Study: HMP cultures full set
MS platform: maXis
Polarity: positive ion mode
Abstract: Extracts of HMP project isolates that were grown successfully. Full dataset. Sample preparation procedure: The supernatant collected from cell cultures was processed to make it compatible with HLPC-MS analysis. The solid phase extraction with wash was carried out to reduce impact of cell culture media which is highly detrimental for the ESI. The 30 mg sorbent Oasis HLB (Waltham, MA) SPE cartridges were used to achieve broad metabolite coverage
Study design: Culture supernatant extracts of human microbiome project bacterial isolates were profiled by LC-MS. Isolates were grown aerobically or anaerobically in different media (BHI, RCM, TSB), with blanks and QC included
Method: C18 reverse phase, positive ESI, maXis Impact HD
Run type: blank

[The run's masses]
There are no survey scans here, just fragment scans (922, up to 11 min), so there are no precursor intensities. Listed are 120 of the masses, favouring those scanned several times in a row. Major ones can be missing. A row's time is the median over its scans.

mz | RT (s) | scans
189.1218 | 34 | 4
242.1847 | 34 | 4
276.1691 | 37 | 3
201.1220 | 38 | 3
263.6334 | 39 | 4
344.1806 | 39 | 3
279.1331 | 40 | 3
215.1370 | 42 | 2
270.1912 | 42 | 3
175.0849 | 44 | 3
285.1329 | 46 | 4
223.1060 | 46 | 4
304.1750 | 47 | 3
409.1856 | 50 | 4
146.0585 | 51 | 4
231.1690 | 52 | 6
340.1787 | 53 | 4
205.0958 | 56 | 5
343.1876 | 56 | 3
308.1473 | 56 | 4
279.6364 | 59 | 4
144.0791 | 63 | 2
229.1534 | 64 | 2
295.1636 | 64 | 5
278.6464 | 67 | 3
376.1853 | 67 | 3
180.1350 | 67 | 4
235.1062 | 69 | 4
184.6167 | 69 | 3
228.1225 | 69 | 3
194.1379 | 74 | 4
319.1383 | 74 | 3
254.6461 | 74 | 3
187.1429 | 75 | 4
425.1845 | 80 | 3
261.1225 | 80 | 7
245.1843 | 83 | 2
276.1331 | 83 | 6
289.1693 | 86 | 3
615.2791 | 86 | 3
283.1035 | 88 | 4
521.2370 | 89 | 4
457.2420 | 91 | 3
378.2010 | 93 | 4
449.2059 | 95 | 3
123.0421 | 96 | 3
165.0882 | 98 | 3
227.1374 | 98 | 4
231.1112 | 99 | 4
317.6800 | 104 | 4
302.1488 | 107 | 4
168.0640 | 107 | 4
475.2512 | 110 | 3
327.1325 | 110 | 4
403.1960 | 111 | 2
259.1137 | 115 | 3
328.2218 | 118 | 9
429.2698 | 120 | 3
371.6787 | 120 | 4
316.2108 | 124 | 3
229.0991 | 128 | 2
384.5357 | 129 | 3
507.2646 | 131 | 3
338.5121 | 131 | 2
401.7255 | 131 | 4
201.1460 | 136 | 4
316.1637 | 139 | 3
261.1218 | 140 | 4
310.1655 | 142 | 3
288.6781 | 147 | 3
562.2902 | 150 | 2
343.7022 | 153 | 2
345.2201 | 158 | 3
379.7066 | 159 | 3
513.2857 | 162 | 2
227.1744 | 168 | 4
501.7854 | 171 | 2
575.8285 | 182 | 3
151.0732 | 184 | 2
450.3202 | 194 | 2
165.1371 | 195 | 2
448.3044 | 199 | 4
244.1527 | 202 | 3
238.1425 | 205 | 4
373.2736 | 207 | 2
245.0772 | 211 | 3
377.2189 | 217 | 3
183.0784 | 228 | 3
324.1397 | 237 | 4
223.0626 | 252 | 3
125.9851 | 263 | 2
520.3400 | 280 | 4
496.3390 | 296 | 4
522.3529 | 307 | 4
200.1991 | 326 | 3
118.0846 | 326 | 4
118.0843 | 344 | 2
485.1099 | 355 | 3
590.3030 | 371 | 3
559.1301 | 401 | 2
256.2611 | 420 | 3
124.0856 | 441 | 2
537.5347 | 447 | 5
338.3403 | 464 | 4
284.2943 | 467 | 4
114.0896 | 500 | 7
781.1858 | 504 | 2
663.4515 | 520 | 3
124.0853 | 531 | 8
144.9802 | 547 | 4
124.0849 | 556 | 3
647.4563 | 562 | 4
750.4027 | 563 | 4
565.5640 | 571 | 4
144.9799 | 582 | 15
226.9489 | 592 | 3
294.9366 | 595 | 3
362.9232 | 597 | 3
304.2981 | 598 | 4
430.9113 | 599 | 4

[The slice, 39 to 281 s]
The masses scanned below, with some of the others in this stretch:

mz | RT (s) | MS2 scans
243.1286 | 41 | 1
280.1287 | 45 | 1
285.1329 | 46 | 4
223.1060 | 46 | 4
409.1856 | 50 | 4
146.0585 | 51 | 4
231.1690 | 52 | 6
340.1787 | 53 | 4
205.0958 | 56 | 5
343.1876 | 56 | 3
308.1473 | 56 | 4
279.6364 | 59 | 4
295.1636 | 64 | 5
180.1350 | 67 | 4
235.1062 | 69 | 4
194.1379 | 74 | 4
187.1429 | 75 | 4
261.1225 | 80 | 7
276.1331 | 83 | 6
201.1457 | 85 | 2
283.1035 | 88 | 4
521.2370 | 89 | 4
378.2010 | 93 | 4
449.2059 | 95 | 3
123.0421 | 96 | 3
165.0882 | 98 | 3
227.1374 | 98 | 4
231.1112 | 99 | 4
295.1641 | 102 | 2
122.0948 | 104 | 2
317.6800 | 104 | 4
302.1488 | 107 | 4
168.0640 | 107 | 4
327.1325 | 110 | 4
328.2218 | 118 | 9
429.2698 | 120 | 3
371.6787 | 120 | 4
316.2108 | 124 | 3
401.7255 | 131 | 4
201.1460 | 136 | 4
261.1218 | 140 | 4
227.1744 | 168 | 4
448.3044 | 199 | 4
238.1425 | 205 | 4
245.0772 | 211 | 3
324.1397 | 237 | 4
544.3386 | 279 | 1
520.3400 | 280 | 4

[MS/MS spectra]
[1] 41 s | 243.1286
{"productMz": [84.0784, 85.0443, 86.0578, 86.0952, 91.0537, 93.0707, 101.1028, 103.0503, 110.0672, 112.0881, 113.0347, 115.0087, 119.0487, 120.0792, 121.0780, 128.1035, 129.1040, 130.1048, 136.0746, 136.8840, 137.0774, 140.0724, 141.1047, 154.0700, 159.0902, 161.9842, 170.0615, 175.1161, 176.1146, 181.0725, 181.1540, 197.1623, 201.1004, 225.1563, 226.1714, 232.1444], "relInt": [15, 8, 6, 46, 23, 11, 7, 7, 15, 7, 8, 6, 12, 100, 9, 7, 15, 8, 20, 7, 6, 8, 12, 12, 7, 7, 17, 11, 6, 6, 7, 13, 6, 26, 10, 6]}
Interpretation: By mass alone: 86.0952 C5H12N+. Commonly read as 86.0952 (leucine or isoleucine immonium), though other structures fit.

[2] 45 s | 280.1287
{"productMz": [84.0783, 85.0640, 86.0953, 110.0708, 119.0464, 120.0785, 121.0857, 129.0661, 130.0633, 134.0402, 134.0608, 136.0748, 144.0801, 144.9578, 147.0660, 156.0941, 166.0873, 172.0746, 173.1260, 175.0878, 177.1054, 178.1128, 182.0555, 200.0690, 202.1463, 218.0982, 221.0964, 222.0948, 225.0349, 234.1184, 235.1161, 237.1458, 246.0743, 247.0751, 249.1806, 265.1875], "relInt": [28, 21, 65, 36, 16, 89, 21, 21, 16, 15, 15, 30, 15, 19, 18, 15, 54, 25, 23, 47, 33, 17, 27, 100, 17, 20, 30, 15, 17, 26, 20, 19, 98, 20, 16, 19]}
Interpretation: Likely formula C13H17N3O4 ([M+H]+, ion C13H18N3O4+).

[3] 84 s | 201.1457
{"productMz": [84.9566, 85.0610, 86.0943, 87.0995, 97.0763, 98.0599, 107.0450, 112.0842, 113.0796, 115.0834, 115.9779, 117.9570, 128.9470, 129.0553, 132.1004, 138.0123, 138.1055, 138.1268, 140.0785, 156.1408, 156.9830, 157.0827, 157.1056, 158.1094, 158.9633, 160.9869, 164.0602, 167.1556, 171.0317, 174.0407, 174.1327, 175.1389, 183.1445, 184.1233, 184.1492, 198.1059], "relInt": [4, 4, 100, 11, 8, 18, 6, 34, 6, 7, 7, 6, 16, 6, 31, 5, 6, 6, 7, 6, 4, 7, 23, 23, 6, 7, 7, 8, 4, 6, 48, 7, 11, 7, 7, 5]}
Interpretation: Losses from the precursor: HCN to 174.1327.

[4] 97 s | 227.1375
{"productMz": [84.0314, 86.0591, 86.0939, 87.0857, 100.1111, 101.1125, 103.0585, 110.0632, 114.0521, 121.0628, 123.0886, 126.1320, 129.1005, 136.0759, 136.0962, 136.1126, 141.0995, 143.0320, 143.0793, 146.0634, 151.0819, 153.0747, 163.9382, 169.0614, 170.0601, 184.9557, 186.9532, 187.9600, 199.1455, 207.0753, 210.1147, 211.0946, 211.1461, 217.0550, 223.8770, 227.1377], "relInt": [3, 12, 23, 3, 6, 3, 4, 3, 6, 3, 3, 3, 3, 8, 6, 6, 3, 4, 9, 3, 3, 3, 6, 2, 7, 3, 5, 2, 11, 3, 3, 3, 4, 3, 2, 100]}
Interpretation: Ion formula C11H19N2O3+; adduct and structure open. A better scan would help confirm this.

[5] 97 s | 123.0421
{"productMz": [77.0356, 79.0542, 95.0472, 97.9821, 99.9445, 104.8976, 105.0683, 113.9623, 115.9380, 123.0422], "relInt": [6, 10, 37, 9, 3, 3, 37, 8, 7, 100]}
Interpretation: Likely formula C7H6O2 ([M+H]+, ion C7H7O2+).

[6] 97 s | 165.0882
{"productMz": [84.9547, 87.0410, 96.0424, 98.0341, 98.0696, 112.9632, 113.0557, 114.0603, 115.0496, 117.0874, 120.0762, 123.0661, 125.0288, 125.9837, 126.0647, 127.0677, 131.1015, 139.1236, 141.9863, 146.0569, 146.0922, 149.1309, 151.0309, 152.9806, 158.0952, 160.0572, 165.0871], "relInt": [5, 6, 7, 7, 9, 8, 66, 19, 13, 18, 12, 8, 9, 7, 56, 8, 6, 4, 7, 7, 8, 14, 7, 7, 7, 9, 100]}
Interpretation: No annotation.

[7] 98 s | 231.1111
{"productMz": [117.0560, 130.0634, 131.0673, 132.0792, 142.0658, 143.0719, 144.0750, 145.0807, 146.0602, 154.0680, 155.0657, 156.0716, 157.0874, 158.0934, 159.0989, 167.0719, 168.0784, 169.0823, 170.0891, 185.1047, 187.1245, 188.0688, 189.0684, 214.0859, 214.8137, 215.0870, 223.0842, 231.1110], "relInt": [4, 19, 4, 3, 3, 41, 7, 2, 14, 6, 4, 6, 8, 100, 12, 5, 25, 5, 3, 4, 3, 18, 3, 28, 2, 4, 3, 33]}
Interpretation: Best ion formula, uncertain: C13H15N2O2+. A better scan would help confirm this.

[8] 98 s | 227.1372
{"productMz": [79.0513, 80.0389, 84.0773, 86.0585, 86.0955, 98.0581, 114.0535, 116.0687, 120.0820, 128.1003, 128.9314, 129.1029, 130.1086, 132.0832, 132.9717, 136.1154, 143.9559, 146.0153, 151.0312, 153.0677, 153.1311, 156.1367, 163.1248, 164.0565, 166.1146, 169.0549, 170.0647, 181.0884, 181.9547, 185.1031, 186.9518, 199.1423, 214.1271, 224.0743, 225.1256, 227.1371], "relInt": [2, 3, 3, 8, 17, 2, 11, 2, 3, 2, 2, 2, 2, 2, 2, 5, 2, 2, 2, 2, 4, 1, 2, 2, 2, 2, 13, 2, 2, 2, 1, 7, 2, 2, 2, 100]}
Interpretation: Ion formula C11H19N2O3+; adduct and structure open. A better scan would help confirm this.

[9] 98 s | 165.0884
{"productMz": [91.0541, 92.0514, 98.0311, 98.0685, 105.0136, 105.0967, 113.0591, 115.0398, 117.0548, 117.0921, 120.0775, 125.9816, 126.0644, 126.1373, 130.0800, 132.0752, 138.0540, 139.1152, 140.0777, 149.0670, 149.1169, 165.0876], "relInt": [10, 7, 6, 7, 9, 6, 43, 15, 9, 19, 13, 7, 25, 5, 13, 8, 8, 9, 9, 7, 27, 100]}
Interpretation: Best ion formula, uncertain: C8H14NaO2+. This ion alone may not settle the call.

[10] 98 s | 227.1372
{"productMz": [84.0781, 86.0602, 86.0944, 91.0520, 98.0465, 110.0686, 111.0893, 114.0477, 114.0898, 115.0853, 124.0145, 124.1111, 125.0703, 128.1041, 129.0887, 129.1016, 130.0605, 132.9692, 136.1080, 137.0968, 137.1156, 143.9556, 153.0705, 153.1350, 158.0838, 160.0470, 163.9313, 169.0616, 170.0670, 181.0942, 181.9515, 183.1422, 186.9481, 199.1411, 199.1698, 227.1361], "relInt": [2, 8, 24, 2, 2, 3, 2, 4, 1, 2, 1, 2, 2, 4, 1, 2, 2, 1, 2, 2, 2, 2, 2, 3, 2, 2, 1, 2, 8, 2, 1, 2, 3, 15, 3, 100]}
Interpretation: Likely formula C11H18N2O3 ([M+H]+, ion C11H19N2O3+). Class: Carboxylic acids and derivatives. A better scan would help confirm this.
Peaks: 86.0602 C4H8NO+; 86.0944 C5H12N+; 114.0898 C6H12NO+; 115.0853 C5H11N2O+; 124.1111 C8H14N+; 125.0703 C6H9N2O+; 129.0887 C7H13O2+ loss of C4H6N2O; 129.1016 C6H13N2O+ loss of C5H6O2; 170.0670 C7H10N2O3+•; 181.0942 C9H13N2O2+ loss of C2H6O; 199.1411 C10H19N2O2+ loss of CO; 227.1361 precursor
Candidates for C11H18N2O3 [M+H]+, with the chance of each: cyclo(L-Leu-L-4-Hyp), CC(C)CC1NC(=O)C2CC(O)CN2C1=O: 0.15; CC(C)CC1NC(=O)C2C(O)CCN2C1=O: 0.08; CCC(C)C1NC(=O)C2C(O)CCN2C1=O: 0.07; CCC(C)C1NC(=O)C2CC(O)CN2C1=O: 0.06; none of these: 0.64

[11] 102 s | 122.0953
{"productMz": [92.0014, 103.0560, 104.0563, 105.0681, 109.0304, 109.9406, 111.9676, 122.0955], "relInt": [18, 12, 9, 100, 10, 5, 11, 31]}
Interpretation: Ion formula C8H12N+; adduct and structure open. A better scan would help confirm this.
Peaks: 105.0681 C8H9+ loss of NH3; 122.0955 precursor

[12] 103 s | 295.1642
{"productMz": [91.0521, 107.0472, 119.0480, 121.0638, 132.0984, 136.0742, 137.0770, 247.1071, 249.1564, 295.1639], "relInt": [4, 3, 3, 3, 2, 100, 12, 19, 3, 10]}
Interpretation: Likely formula C15H22N2O4 ([M+H]+, ion C15H23N2O4+). Class: Carboxylic acids and derivatives.
Peaks: 136.0742 C8H10NO+; 247.1071 C13H15N2O3+; 295.1639 precursor
Candidates for C15H22N2O4 [M+H]+, with the chance of each: H-Tyr-Ile-OH, CCC(C)C(NC(=O)C(N)Cc1ccc(O)cc1)C(=O)O: 0.23; H-Tyr-Leu-OH, CC(C)CC(NC(=O)C(N)Cc1ccc(O)cc1)C(=O)O: 0.12; none of these: 0.65

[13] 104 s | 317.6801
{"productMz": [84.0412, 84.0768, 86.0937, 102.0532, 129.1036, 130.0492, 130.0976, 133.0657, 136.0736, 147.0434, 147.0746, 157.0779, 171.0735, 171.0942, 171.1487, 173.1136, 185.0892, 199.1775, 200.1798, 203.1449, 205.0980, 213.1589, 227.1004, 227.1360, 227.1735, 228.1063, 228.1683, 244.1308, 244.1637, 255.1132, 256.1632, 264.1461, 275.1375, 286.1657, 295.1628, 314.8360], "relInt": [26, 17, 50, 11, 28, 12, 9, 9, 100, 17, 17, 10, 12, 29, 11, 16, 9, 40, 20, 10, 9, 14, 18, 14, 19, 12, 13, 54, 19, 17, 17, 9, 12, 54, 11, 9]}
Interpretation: By mass alone: 102.0532 C4H8NO2+.

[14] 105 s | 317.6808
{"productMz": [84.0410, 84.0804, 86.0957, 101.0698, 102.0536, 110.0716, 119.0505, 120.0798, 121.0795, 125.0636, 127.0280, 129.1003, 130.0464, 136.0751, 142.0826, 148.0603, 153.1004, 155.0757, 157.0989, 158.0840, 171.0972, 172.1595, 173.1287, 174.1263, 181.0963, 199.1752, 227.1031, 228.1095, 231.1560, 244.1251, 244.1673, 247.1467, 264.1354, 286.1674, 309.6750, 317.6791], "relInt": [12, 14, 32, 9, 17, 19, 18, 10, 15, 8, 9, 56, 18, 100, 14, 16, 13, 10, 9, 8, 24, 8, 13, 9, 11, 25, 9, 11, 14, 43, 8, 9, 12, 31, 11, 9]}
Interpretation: By mass alone: 102.0536 C4H8NO2+, 101.0698 C4H9N2O+, 86.0957 C5H12N+, 84.0804 C5H10N+. Commonly read as 86.0957 (leucine or isoleucine immonium), though other structures fit.

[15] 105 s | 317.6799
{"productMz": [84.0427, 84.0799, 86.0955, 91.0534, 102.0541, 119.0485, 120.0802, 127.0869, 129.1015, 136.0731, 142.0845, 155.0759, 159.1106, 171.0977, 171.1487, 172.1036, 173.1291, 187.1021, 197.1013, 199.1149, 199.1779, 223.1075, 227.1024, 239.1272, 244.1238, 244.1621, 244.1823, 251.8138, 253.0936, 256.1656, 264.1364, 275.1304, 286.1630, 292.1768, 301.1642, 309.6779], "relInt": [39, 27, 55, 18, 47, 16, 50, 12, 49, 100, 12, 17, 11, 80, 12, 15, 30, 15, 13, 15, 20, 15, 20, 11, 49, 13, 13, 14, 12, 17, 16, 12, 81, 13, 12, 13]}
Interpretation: By mass alone: 102.0541 C4H8NO2+, 91.0534 C7H7+, 86.0955 C5H12N+, 84.0799 C5H10N+. Commonly read as 91.0534 (benzyl or tropylium), 86.0955 (leucine or isoleucine immonium), 84.0799 (lysine or pipecolate immonium), though other structures fit.

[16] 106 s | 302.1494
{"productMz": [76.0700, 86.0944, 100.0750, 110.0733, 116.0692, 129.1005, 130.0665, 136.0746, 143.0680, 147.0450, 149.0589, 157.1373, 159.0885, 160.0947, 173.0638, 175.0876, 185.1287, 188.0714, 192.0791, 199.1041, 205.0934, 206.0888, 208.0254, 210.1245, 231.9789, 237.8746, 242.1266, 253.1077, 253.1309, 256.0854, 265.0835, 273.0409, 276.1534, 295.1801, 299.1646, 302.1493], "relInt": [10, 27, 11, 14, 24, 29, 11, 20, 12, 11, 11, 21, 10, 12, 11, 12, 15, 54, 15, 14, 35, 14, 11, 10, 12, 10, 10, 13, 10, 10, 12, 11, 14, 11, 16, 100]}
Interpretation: Ion formula C16H20N3O3+; adduct and structure open. A better scan would help confirm this.

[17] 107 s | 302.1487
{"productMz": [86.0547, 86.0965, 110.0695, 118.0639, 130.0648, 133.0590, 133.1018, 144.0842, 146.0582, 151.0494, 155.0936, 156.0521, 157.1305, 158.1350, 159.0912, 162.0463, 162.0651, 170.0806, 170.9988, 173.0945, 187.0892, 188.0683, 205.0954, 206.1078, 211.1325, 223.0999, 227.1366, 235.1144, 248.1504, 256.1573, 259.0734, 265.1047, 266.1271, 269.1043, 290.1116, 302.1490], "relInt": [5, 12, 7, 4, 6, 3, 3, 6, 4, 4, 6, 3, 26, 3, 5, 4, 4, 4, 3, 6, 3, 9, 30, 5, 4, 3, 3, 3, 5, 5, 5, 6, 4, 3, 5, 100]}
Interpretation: Likely formula C16H19N3O3 ([M+H]+, ion C16H20N3O3+). A better scan would help confirm this.
Peaks: 86.0965 C5H12N+; 110.0695 C5H8N3+; 118.0639 C8H8N+; 130.0648 C9H8N+; 133.0590 C4H9N2O3+; 146.0582 C9H8NO+; 151.0494 C7H7N2O2+; 156.0521 C6H8N2O3+•; 159.0912 C10H11N2+; 162.0651 C8H8N3O+; 170.0806 C8H12NO3+; 173.0945 C12H13O+; 188.0683 C11H10NO2+; 205.0954 C11H13N2O2+ loss of C5H7NO; 248.1504 C14H20N2O2+•; 266.1271 C16H16N3O+ loss of 2 H2O; 302.1490 precursor
Candidates for C16H19N3O3 [M+H]+, with the chance of each: prolyltryptophan, O=C(O)C(Cc1c[nH]c2ccccc12)NC(=O)C1CCCN1: 0.39; none of these: 0.61

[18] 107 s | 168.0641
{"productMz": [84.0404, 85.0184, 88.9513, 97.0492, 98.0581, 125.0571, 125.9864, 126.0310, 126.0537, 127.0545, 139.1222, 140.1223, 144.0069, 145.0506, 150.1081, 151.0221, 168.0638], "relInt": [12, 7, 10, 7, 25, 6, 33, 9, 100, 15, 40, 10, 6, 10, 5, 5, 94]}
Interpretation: Likely formula C8H9NO3 ([M+H]+, ion C8H10NO3+). A better scan would help confirm this.
Peaks: 98.0581 C5H8NO+ loss of C3H2O2; 126.0537 C6H8NO2+ loss of C2H2O; 168.0638 precursor

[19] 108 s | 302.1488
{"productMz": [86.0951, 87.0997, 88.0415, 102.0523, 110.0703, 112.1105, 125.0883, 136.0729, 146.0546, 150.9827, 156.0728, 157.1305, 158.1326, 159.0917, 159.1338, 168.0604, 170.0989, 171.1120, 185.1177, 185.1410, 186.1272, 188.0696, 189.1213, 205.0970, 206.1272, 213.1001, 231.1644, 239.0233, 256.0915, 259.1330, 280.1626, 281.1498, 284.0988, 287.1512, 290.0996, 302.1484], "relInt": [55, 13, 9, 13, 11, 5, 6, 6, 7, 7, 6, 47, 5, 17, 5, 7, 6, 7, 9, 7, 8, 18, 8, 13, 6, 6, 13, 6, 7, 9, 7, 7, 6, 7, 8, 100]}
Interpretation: Best ion formula, uncertain: C16H20N3O3+. A better scan would help confirm this.

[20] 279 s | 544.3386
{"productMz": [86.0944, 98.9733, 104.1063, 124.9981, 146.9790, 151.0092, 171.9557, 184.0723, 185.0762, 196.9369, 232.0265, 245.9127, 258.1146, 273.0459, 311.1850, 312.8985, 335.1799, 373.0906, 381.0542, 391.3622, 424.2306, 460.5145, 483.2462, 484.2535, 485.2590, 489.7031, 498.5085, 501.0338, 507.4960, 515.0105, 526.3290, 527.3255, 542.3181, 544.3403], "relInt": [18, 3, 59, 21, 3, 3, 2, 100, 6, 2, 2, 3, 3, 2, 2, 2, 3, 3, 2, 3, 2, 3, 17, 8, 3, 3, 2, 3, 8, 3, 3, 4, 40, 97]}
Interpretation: By mass alone: 104.1063 C5H14NO+, 86.0944 C5H12N+. Commonly read as 104.1063 (choline), though other structures fit. Tentative formulas, best first: C30H46N3O6+ 0.27.

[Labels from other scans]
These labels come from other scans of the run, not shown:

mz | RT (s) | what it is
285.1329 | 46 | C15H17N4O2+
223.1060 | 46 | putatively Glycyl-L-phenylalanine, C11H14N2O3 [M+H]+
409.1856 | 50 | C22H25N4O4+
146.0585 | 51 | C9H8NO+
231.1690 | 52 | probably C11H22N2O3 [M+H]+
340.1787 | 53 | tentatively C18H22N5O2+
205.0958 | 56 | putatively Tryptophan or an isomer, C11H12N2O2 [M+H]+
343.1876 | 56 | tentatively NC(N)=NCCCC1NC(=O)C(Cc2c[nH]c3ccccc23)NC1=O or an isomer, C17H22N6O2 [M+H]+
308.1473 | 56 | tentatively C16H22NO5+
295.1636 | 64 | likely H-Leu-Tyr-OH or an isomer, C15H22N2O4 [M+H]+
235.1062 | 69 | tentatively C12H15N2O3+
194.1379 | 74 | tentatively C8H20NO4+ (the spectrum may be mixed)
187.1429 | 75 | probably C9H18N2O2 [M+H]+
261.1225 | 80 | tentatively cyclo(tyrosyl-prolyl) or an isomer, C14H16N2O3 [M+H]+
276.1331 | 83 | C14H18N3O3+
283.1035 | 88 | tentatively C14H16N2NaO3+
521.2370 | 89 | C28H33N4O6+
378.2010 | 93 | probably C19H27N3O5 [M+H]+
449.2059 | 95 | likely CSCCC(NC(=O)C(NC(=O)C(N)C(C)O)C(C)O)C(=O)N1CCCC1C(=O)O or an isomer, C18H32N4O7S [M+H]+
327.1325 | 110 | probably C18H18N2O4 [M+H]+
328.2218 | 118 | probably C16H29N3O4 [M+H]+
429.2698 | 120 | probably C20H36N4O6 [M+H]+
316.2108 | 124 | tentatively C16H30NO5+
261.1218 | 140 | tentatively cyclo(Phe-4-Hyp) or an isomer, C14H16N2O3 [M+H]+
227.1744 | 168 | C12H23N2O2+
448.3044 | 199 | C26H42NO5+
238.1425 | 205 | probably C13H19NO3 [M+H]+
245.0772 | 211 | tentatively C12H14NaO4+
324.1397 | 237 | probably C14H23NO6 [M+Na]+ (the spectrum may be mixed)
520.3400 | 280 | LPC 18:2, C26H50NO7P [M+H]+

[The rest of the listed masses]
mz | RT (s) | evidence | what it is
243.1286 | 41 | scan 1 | not assigned
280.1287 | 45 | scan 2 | probably C13H17N3O4 [M+H]+
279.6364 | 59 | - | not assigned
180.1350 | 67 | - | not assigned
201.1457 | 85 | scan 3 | not assigned
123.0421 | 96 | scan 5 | probably C7H6O2 [M+H]+
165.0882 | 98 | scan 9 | tentatively C8H14NaO2+
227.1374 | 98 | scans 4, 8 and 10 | probably C11H18N2O3 [M+H]+
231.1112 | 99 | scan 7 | tentatively C13H15N2O2+
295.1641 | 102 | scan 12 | probably C15H22N2O4 [M+H]+
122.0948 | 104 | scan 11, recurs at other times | probably C8H12N+ (perhaps background, or a peak's tail)
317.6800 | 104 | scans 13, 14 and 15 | not assigned
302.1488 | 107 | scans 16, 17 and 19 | probably C16H19N3O3 [M+H]+
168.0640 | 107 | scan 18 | probably C8H9NO3 [M+H]+
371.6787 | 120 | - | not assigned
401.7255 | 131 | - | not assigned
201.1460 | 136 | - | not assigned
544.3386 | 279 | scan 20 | not assigned